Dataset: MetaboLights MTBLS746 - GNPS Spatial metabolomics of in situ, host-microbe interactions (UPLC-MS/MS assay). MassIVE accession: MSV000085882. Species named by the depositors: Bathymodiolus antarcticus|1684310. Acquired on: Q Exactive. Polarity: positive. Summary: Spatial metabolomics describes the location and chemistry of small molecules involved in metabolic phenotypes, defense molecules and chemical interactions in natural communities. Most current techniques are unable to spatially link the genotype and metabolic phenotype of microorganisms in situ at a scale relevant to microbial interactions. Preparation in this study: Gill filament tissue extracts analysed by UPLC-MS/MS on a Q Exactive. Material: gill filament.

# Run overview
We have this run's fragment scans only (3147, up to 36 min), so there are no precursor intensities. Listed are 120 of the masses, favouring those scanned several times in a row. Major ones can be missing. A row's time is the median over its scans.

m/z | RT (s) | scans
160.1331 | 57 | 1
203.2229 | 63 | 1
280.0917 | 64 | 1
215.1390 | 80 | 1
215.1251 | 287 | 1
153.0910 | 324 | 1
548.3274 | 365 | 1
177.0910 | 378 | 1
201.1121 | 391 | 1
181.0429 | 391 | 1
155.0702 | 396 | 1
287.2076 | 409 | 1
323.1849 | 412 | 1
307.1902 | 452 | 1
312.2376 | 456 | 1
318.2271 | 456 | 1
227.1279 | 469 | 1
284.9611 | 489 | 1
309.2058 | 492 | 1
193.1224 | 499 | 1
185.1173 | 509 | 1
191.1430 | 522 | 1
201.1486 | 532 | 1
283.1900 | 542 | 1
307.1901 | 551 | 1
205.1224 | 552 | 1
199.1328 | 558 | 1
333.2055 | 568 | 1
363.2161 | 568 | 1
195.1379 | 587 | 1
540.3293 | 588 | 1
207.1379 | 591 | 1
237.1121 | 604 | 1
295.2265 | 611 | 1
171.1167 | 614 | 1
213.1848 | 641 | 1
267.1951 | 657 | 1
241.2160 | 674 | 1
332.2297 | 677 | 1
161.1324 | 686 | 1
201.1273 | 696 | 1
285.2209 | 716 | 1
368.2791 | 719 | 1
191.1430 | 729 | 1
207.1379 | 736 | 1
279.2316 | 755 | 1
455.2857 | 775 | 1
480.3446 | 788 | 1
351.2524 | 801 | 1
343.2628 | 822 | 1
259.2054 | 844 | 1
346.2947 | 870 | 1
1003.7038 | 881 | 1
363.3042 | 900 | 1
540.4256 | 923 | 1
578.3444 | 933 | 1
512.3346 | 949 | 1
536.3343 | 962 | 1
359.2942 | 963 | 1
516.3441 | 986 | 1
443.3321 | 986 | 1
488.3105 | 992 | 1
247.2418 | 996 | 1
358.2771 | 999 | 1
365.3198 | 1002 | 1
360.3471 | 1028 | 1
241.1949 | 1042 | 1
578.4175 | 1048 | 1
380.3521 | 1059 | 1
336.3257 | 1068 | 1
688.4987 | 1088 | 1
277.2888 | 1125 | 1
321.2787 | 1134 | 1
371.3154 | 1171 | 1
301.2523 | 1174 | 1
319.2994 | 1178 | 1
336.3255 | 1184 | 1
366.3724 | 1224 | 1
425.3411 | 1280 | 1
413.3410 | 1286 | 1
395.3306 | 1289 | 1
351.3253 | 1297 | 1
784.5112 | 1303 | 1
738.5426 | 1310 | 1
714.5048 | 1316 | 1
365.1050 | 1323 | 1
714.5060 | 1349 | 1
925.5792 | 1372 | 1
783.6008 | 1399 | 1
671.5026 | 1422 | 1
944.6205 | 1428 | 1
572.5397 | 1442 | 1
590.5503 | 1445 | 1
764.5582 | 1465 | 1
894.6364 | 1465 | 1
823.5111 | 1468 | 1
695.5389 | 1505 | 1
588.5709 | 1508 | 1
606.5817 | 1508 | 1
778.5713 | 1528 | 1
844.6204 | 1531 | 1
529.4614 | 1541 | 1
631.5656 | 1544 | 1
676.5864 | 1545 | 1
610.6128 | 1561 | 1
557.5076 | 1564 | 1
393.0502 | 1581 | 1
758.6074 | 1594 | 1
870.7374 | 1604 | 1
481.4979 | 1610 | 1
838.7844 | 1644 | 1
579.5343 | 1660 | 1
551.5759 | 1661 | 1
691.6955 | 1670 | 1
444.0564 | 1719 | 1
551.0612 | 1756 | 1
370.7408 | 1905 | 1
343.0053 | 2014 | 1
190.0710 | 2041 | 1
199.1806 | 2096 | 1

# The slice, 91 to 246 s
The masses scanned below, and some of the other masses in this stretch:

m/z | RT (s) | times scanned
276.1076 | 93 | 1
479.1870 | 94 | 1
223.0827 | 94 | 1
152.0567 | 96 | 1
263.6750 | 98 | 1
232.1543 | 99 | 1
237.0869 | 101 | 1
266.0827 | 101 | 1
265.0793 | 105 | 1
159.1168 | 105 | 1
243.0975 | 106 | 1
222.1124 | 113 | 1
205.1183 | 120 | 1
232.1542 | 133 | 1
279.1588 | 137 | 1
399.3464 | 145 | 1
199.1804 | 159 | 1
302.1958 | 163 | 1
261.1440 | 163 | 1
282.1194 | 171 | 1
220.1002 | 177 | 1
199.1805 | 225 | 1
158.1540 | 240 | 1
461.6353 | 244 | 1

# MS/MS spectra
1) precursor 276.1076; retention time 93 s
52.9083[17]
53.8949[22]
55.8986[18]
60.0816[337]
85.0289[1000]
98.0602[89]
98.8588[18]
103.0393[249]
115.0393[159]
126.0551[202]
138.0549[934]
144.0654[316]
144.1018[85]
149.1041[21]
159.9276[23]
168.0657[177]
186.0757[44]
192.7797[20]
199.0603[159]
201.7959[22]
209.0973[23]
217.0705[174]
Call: [M+H-H2O]+ of C11H19NO8; best candidate, uncertain: N-Acetylmuramic Acid, CC(=O)NC1C(O)OC(CO)C(O)C1OC(C)C(=O)O. Class: Organooxygen compounds.
Structure candidates, most likely first: N-Acetylmuramic Acid, CC(=O)NC1C(O)OC(CO)C(O)C1OC(C)C(=O)O as [M+H-H2O]+: 62%; CC(=O)N(C(=O)C(C)O)C1C(O)OC(CO)C(O)C1O as [M+H-H2O]+ (in silico): 5%; C=CC(=O)N(C(C)=O)C1C(O)OC(CO)C(O)C1O as [M+H]+: 3%; not listed: 30%
Annotated peaks: 60.0816 C3H10N+; 85.0289 C4H5O2+; 98.0602 C5H8NO+; 103.0393 C4H7O3+; 115.0393 C5H7O3+; 126.0551 C6H8NO2+; 138.0549 C7H8NO2+; 144.0654 C6H10NO3+; 144.1018 C7H14NO2+; 168.0657 C8H10NO3+; 186.0757 C8H12NO4+ (loss of C3H6O3); 199.0603 C9H11O5+ (loss of C2H7NO2); 217.0705 C9H13O6+ (loss of C2H5NO)

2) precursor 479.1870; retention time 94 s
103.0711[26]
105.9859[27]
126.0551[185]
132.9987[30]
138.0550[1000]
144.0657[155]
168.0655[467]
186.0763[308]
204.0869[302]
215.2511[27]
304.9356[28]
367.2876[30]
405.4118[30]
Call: [M+H-H2O]+ of C19H32N2O13; probably (NAG)(NAM)-None, CC(=O)NC1C(OC2C(CO)OC(O)C(NC(C)=O)C2OC(C)C(=O)O)OC(CO)C(O)C1O or a near isomer. Class: Organooxygen compounds.
Structure candidates, most likely first: (NAG)(NAM)-None, CC(=O)NC1C(OC2C(CO)OC(O)C(NC(C)=O)C2OC(C)C(=O)O)OC(CO)C(O)C1O as [M+H-H2O]+: 48%; (NAG)(anNAM)-None, CC(=O)NC1C(OC2C3COC(O3)C(NC(C)=O)C2OC(C)C(=O)O)OC(CO)C(O)C1O as [M+H]+: 7%; beta-MurNAc-(1->4)-GlcpNAc, CC(=O)NC1C(O)OC(CO)C(OC2OC(CO)C(O)C(OC(C)C(=O)O)C2NC(C)=O)C1O as [M+H-H2O]+: 7%; CC(=O)NC1C(OC(=O)C(C)OC2C(O)C(CO)OC(O)C2NC(C)=O)OC(CO)C(O)C1O as [M+H-H2O]+: 3%; not listed: 35%
Annotated peaks: 126.0551 C6H8NO2+; 138.0550 C7H8NO2+; 144.0657 C6H10NO3+; 168.0655 C8H10NO3+; 186.0763 C8H12NO4+; 204.0869 C8H14NO5+

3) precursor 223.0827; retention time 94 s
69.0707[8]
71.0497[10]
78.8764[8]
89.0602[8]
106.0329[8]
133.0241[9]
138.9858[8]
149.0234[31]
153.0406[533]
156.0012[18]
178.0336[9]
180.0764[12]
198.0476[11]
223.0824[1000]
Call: Tentative composition C9H11N4O3+.
Structure candidates for C9H10N4O3 [M+H]+, most likely first: 1-(3-oxobutyl)-7,9-dihydropurine-6,8-dione, CC(=O)CCn1cnc2[nH]c(O)nc2c1=O: 8%; 9-(3-oxobutyl)-1,7-dihydropurine-6,8-dione, CC(=O)CCn1c(O)nc2c(O)ncnc21: 3%; not listed: 89%
Annotated peaks: 153.0406 C5H5N4O2+ (loss of C4H6O); 223.0824 C9H11N4O3+ (precursor)

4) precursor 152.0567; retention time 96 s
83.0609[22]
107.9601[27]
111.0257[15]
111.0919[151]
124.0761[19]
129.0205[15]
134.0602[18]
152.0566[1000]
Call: Tentative composition C5H6N5O+. The call may need more than this one scan.

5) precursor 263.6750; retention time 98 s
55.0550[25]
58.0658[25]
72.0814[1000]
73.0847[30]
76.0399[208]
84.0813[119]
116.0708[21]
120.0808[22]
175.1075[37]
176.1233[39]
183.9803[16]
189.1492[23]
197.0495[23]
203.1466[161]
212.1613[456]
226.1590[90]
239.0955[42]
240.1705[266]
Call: Unassigned.

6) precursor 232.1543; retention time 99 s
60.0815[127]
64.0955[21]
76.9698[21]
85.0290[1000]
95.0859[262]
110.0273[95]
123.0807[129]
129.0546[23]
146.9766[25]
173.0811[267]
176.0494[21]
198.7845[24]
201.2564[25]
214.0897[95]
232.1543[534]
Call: Level 3: CAR 4:0 | C11H21NO4 | [M+H]+.
Annotated peaks: 60.0815 C3H10N+; 85.0290 C4H5O2+; 95.0859 C7H11+; 123.0807 C8H11O+; 173.0811 C8H13O4+ (loss of C3H9N); 232.1543 C11H22NO4+ (precursor)

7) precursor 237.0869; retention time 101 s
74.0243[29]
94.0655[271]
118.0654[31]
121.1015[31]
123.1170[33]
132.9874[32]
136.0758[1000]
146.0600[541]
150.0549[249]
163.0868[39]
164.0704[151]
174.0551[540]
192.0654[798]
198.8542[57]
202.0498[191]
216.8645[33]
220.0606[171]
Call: Level 2: Formylkynurenine | C11H12N2O4 | [M+H]+ | c1cccc(NC=O)c1C(=O)CC(N)C(=O)O. Class: Organic oxygen compounds / Organooxygen compounds.
Annotated peaks: 74.0243 C2H4NO2+; 94.0655 C6H8N+; 118.0654 C8H8N+; 136.0758 C8H10NO+; 146.0600 C9H8NO+ (loss of C2H5NO3); 150.0549 C8H8NO2+ (*C(=O)c1ccccc1NC=O); 163.0868 C9H11N2O+ (loss of C2H2O3); 164.0704 C9H10NO2+ (*CC(=O)c1ccccc1NC=O); 174.0551 C10H8NO2+ (loss of CH5NO2); 192.0654 C10H10NO3+ (loss of CH3NO); 202.0498 C11H8NO3+ (loss of H2O + NH3); 220.0606 C11H10NO4+ (loss of NH3)

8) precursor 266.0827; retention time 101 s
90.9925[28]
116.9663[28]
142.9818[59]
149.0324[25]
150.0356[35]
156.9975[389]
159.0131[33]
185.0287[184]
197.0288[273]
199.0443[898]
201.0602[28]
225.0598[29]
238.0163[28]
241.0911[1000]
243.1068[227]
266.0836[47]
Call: Tentative composition C10H14N2NaO5+. What was isolated is the M+1 isotope of that ion.

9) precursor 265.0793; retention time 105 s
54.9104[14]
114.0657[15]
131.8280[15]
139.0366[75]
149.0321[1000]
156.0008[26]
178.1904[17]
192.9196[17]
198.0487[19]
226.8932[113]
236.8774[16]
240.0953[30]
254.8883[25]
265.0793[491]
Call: [M+Na]+ of C10H14N2O5; a weak lead is Thymidine, Cc1cn(C2CC(O)C(CO)O2)c(=O)[nH]c1=O or something close to it.
Structure candidates for C10H14N2O5 [M+Na]+, most likely first: Thymidine, Cc1cn(C2CC(O)C(CO)O2)c(=O)[nH]c1=O: 33%; not listed: 67%
Annotated peaks: 139.0366 C5H8NaO3+; 149.0321 C5H6N2NaO2+; 265.0793 C10H14N2NaO5+ (precursor)

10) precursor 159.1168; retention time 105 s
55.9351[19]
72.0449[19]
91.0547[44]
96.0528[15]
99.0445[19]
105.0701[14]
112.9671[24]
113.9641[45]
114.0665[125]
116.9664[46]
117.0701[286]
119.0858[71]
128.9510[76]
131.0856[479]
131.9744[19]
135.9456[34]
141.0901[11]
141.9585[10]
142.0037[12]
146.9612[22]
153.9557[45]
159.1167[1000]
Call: The ion is C12H15+.
Annotated peaks: 91.0547 C7H7+ (loss of C5H8); 117.0701 C9H9+ (loss of C3H6); 119.0858 C9H11+ (loss of C3H4); 131.0856 C10H11+ (loss of C2H4); 159.1167 C12H15+ (precursor)

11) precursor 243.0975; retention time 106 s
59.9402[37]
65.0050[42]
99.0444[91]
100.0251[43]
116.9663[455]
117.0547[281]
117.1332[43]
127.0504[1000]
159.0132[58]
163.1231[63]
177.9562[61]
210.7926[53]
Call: Elutes with scan 9, and together they fit one molecule, C10H14N2O5, as [M+Na]+ there and [M+H]+ here. [M+H]+ of C10H14N2O5; a weak lead is Thymidine, Cc1cn(C2CC(O)C(CO)O2)c(=O)[nH]c1=O or something close to it. Another ion of the same compound would help confirm this.
Annotated peaks: 99.0444 C5H7O2+; 117.0547 C5H9O3+; 127.0504 C5H7N2O2+

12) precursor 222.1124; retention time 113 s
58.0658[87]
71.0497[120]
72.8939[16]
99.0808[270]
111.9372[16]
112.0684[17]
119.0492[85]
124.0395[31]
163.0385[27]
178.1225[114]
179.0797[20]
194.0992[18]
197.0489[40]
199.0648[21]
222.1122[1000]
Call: Ion C12H16NO3+, likely [M+H]+ of C12H15NO3; structure open.
Annotated peaks: 58.0658 C3H8N+; 71.0497 C4H7O+; 99.0808 C6H11O+; 119.0492 C8H7O+; 124.0395 C6H6NO2+ (loss of C6H10O); 163.0385 C9H7O3+ (loss of C3H9N); 178.1225 C11H16NO+ (loss of CO2); 222.1122 C12H16NO3+ (precursor)

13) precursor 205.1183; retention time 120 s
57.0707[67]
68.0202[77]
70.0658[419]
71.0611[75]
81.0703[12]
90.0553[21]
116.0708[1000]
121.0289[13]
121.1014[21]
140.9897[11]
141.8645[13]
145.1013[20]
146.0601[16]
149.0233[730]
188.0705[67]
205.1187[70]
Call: Ion C8H17N2O4+, likely [M+H]+ of C8H16N2O4; structure open. Class: Carboxylic acids and derivatives.
Annotated peaks: 57.0707 C4H9+; 70.0658 C4H8N+; 71.0611 C3H7N2+; 116.0708 C5H10NO2+ (loss of C3H7NO2); 205.1187 C8H17N2O4+ (precursor)

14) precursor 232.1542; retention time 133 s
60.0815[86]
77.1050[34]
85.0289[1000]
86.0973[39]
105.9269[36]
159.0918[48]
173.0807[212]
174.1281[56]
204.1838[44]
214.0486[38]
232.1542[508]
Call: [M+H]+ of CAR 4:0, C11H21NO4 (rule-based lipid annotation).
Annotated peaks: 60.0815 C3H10N+; 85.0289 C4H5O2+; 173.0807 C8H13O4+ (loss of C3H9N); 232.1542 C11H22NO4+ (precursor)

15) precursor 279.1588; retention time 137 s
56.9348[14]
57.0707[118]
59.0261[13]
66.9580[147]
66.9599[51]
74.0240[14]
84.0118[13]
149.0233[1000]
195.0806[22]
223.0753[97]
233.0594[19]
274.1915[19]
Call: Ion C16H23O4+, likely [M+H]+ of C16H22O4; structure open. Class: Benzene and substituted derivatives.
Structure candidates for C16H22O4 [M+H]+, most likely first: Dibutyl phthalate, CCCCOC(=O)c1ccccc1C(=O)OCCCC: 23%; Diisobutyl phthalate, CC(C)COC(=O)c1ccccc1C(=O)OCC(C)C: 15%; MEHP, CCCCC(CC)COC(=O)c1ccccc1C(=O)O: 4%; not listed: 58%
Annotated peaks: 57.0707 C4H9+; 149.0233 C8H5O3+

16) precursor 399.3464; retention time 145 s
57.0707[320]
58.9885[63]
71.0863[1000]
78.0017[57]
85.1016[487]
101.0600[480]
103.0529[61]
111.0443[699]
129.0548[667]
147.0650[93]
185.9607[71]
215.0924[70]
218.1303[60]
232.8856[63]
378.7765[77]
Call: Ion C24H47O4+, likely [M+H]+ of C24H46O4; structure open. Class: Fatty Acyls.
Structure candidates for C24H46O4 [M+H]+, most likely first: bis(7-methyloctyl) hexanedioate, CC(C)CCCCCCOC(=O)CCCCC(=O)OCCCCCCC(C)C: 16%; dinonyl hexanedioate, CCCCCCCCCOC(=O)CCCCC(=O)OCCCCCCCCC: 3%; not listed: 81%
Annotated peaks: 57.0707 C4H9+; 71.0863 C5H11+; 85.1016 C6H13+; 101.0600 C5H9O2+; 111.0443 C6H7O2+; 129.0548 C6H9O3+; 147.0650 C6H11O4+

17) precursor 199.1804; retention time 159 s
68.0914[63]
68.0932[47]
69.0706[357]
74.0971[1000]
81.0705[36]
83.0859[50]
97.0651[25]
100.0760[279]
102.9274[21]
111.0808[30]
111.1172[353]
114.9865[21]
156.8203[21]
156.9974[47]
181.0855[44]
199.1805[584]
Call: Tentative composition C11H23N2O+.
Structure candidates for C11H22N2O [M+H]+, most likely first: N-(2,2,6,6-tetramethylpiperidin-4-yl)acetamide, CC(=O)NC1CC(C)(C)NC(C)(C)C1: 7%; 3-cyclohexyl-1,1-diethylurea, CCN(CC)C(=O)NC1CCCCC1: 5%; not listed: 88%
Annotated peaks: 69.0706 C5H9+; 74.0971 C4H12N+; 83.0859 C6H11+; 100.0760 C5H10NO+ (loss of C6H13N); 111.1172 C8H15+ (loss of C3H8N2O); 199.1805 C11H23N2O+ (precursor)

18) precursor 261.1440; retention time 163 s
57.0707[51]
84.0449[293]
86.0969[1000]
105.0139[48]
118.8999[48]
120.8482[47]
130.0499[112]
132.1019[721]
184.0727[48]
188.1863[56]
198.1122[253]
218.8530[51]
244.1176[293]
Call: Level 2: gamma-Glutamylleucine | C11H20N2O5 | [M+H]+ | CC(C)CC(N=C(O)CCC(N)C(=O)O)C(=O)O No standard was run, so an isomer is possible. Compound class: Organic acids and derivatives / Carboxylic acids and derivatives.
Annotated peaks: 84.0449 C4H6NO+; 86.0969 C5H12N+; 130.0499 C5H8NO3+; 132.1019 C6H14NO2+; 198.1122 C10H16NO3+ (loss of CH5NO2)

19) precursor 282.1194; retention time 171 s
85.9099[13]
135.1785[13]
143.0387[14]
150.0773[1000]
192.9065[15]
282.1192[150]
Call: The ion is C11H16N5O4+.
Annotated peaks: 150.0773 C6H8N5+; 282.1192 C11H16N5O4+ (precursor)

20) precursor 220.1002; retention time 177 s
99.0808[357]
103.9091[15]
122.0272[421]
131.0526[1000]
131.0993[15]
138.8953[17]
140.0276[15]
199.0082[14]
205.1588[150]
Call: Ion C9H18NO3S+, likely [M+H]+ of C9H17NO3S; structure open.
Structure candidates for C9H17NO3S [M+H]+, most likely first: 2-(hexanoylamino)-3-sulfanylpropanoic acid, CCCCCC(=O)NC(CS)C(=O)O: 11%; 2-amino-3-(2-methyl-4-oxopentan-2-yl)sulfanylpropanoic acid, CC(=O)CC(C)(C)SCC(N)C(=O)O: 5%; not listed: 84%
Annotated peaks: 99.0808 C6H11O+; 122.0272 C3H8NO2S+ (loss of C6H10O); 131.0526 C6H11OS+ (loss of C3H7NO2)

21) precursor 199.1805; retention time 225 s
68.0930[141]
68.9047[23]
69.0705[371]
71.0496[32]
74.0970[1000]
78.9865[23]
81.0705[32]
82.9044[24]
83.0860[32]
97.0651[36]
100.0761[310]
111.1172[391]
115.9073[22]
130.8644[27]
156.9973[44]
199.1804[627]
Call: Tentative composition C11H23N2O+.
Structure candidates for C11H22N2O [M+H]+, most likely first: N-(2,2,6,6-tetramethylpiperidin-4-yl)acetamide, CC(=O)NC1CC(C)(C)NC(C)(C)C1: 7%; 3-cyclohexyl-1,1-diethylurea, CCN(CC)C(=O)NC1CCCCC1: 5%; not listed: 88%
Annotated peaks: 69.0705 C5H9+; 74.0970 C4H12N+; 100.0761 C5H10NO+ (loss of C6H13N); 111.1172 C8H15+ (loss of C3H8N2O); 199.1804 C11H23N2O+ (precursor)

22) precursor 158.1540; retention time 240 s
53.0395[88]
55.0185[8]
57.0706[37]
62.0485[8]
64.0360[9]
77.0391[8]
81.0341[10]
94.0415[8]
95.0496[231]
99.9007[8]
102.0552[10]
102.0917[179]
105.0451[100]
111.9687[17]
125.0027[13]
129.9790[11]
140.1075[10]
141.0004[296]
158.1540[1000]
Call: Ion C9H20NO+, likely [M+H]+ of C9H19NO; structure open.

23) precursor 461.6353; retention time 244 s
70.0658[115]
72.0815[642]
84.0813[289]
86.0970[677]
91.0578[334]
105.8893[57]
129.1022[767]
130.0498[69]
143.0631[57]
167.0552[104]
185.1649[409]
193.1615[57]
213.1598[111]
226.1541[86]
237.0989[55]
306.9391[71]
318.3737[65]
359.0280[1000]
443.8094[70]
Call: Small ions: 130.0498 C5H8NO3+, 129.1022 C6H13N2O+, 86.0970 C5H12N+, 84.0813 C5H10N+, 70.0658 C4H8N+. Commonly read as 86.0970 (leucine or isoleucine immonium), 84.0813 (lysine or pipecolate immonium), though other structures fit.

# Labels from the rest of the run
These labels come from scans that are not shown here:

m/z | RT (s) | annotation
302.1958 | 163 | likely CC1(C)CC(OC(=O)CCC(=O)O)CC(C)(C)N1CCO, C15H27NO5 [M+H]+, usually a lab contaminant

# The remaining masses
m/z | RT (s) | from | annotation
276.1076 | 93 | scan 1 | tentatively N-Acetylmuramic Acid, C11H19NO8 [M+H-H2O]+
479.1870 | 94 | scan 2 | likely (NAG)(NAM)-None or an isomer, C19H32N2O13 [M+H-H2O]+
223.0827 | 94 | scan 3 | tentatively C9H11N4O3+
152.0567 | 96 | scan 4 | tentatively C5H6N5O+
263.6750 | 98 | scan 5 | unassigned
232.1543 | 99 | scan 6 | CAR 4:0, C11H21NO4 [M+H]+
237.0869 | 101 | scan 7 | putatively Formylkynurenine, C11H12N2O4 [M+H]+
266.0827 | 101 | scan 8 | perhaps an isotope peak of C10H14N2NaO5+
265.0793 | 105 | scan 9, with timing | probably [M+Na]+ of the molecule that gives 243.0975 (tentatively Thymidine or an isomer)
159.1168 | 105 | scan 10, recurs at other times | C12H15+ (perhaps background, or a peak's tail)
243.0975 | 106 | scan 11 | tentatively Thymidine or an isomer, C10H14N2O5 [M+H]+
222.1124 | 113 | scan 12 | probably C12H15NO3 [M+H]+
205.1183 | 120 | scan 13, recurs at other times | probably C8H16N2O4 [M+H]+ (perhaps background, or a peak's tail)
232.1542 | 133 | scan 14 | CAR 4:0, C11H21NO4 [M+H]+
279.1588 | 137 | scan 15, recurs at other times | probably C16H22O4 [M+H]+ (perhaps background, or a peak's tail)
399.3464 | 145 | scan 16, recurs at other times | probably C24H46O4 [M+H]+ (perhaps background, or a peak's tail)
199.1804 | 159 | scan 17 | tentatively C11H23N2O+
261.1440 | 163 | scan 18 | putatively gamma-Glutamylleucine or an isomer, C11H20N2O5 [M+H]+
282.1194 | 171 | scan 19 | C11H16N5O4+
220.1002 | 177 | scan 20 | probably C9H17NO3S [M+H]+
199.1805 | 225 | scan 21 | tentatively C11H23N2O+
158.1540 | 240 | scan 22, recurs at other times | probably C9H19NO [M+H]+ (perhaps background, or a peak's tail)
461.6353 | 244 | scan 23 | unassigned

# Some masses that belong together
- At 106 s, 2 masses probably come from one molecule, tentatively Thymidine or an isomer (C10H14N2O5): 243.0975 [M+H]+ and 265.0793 [M+Na]+.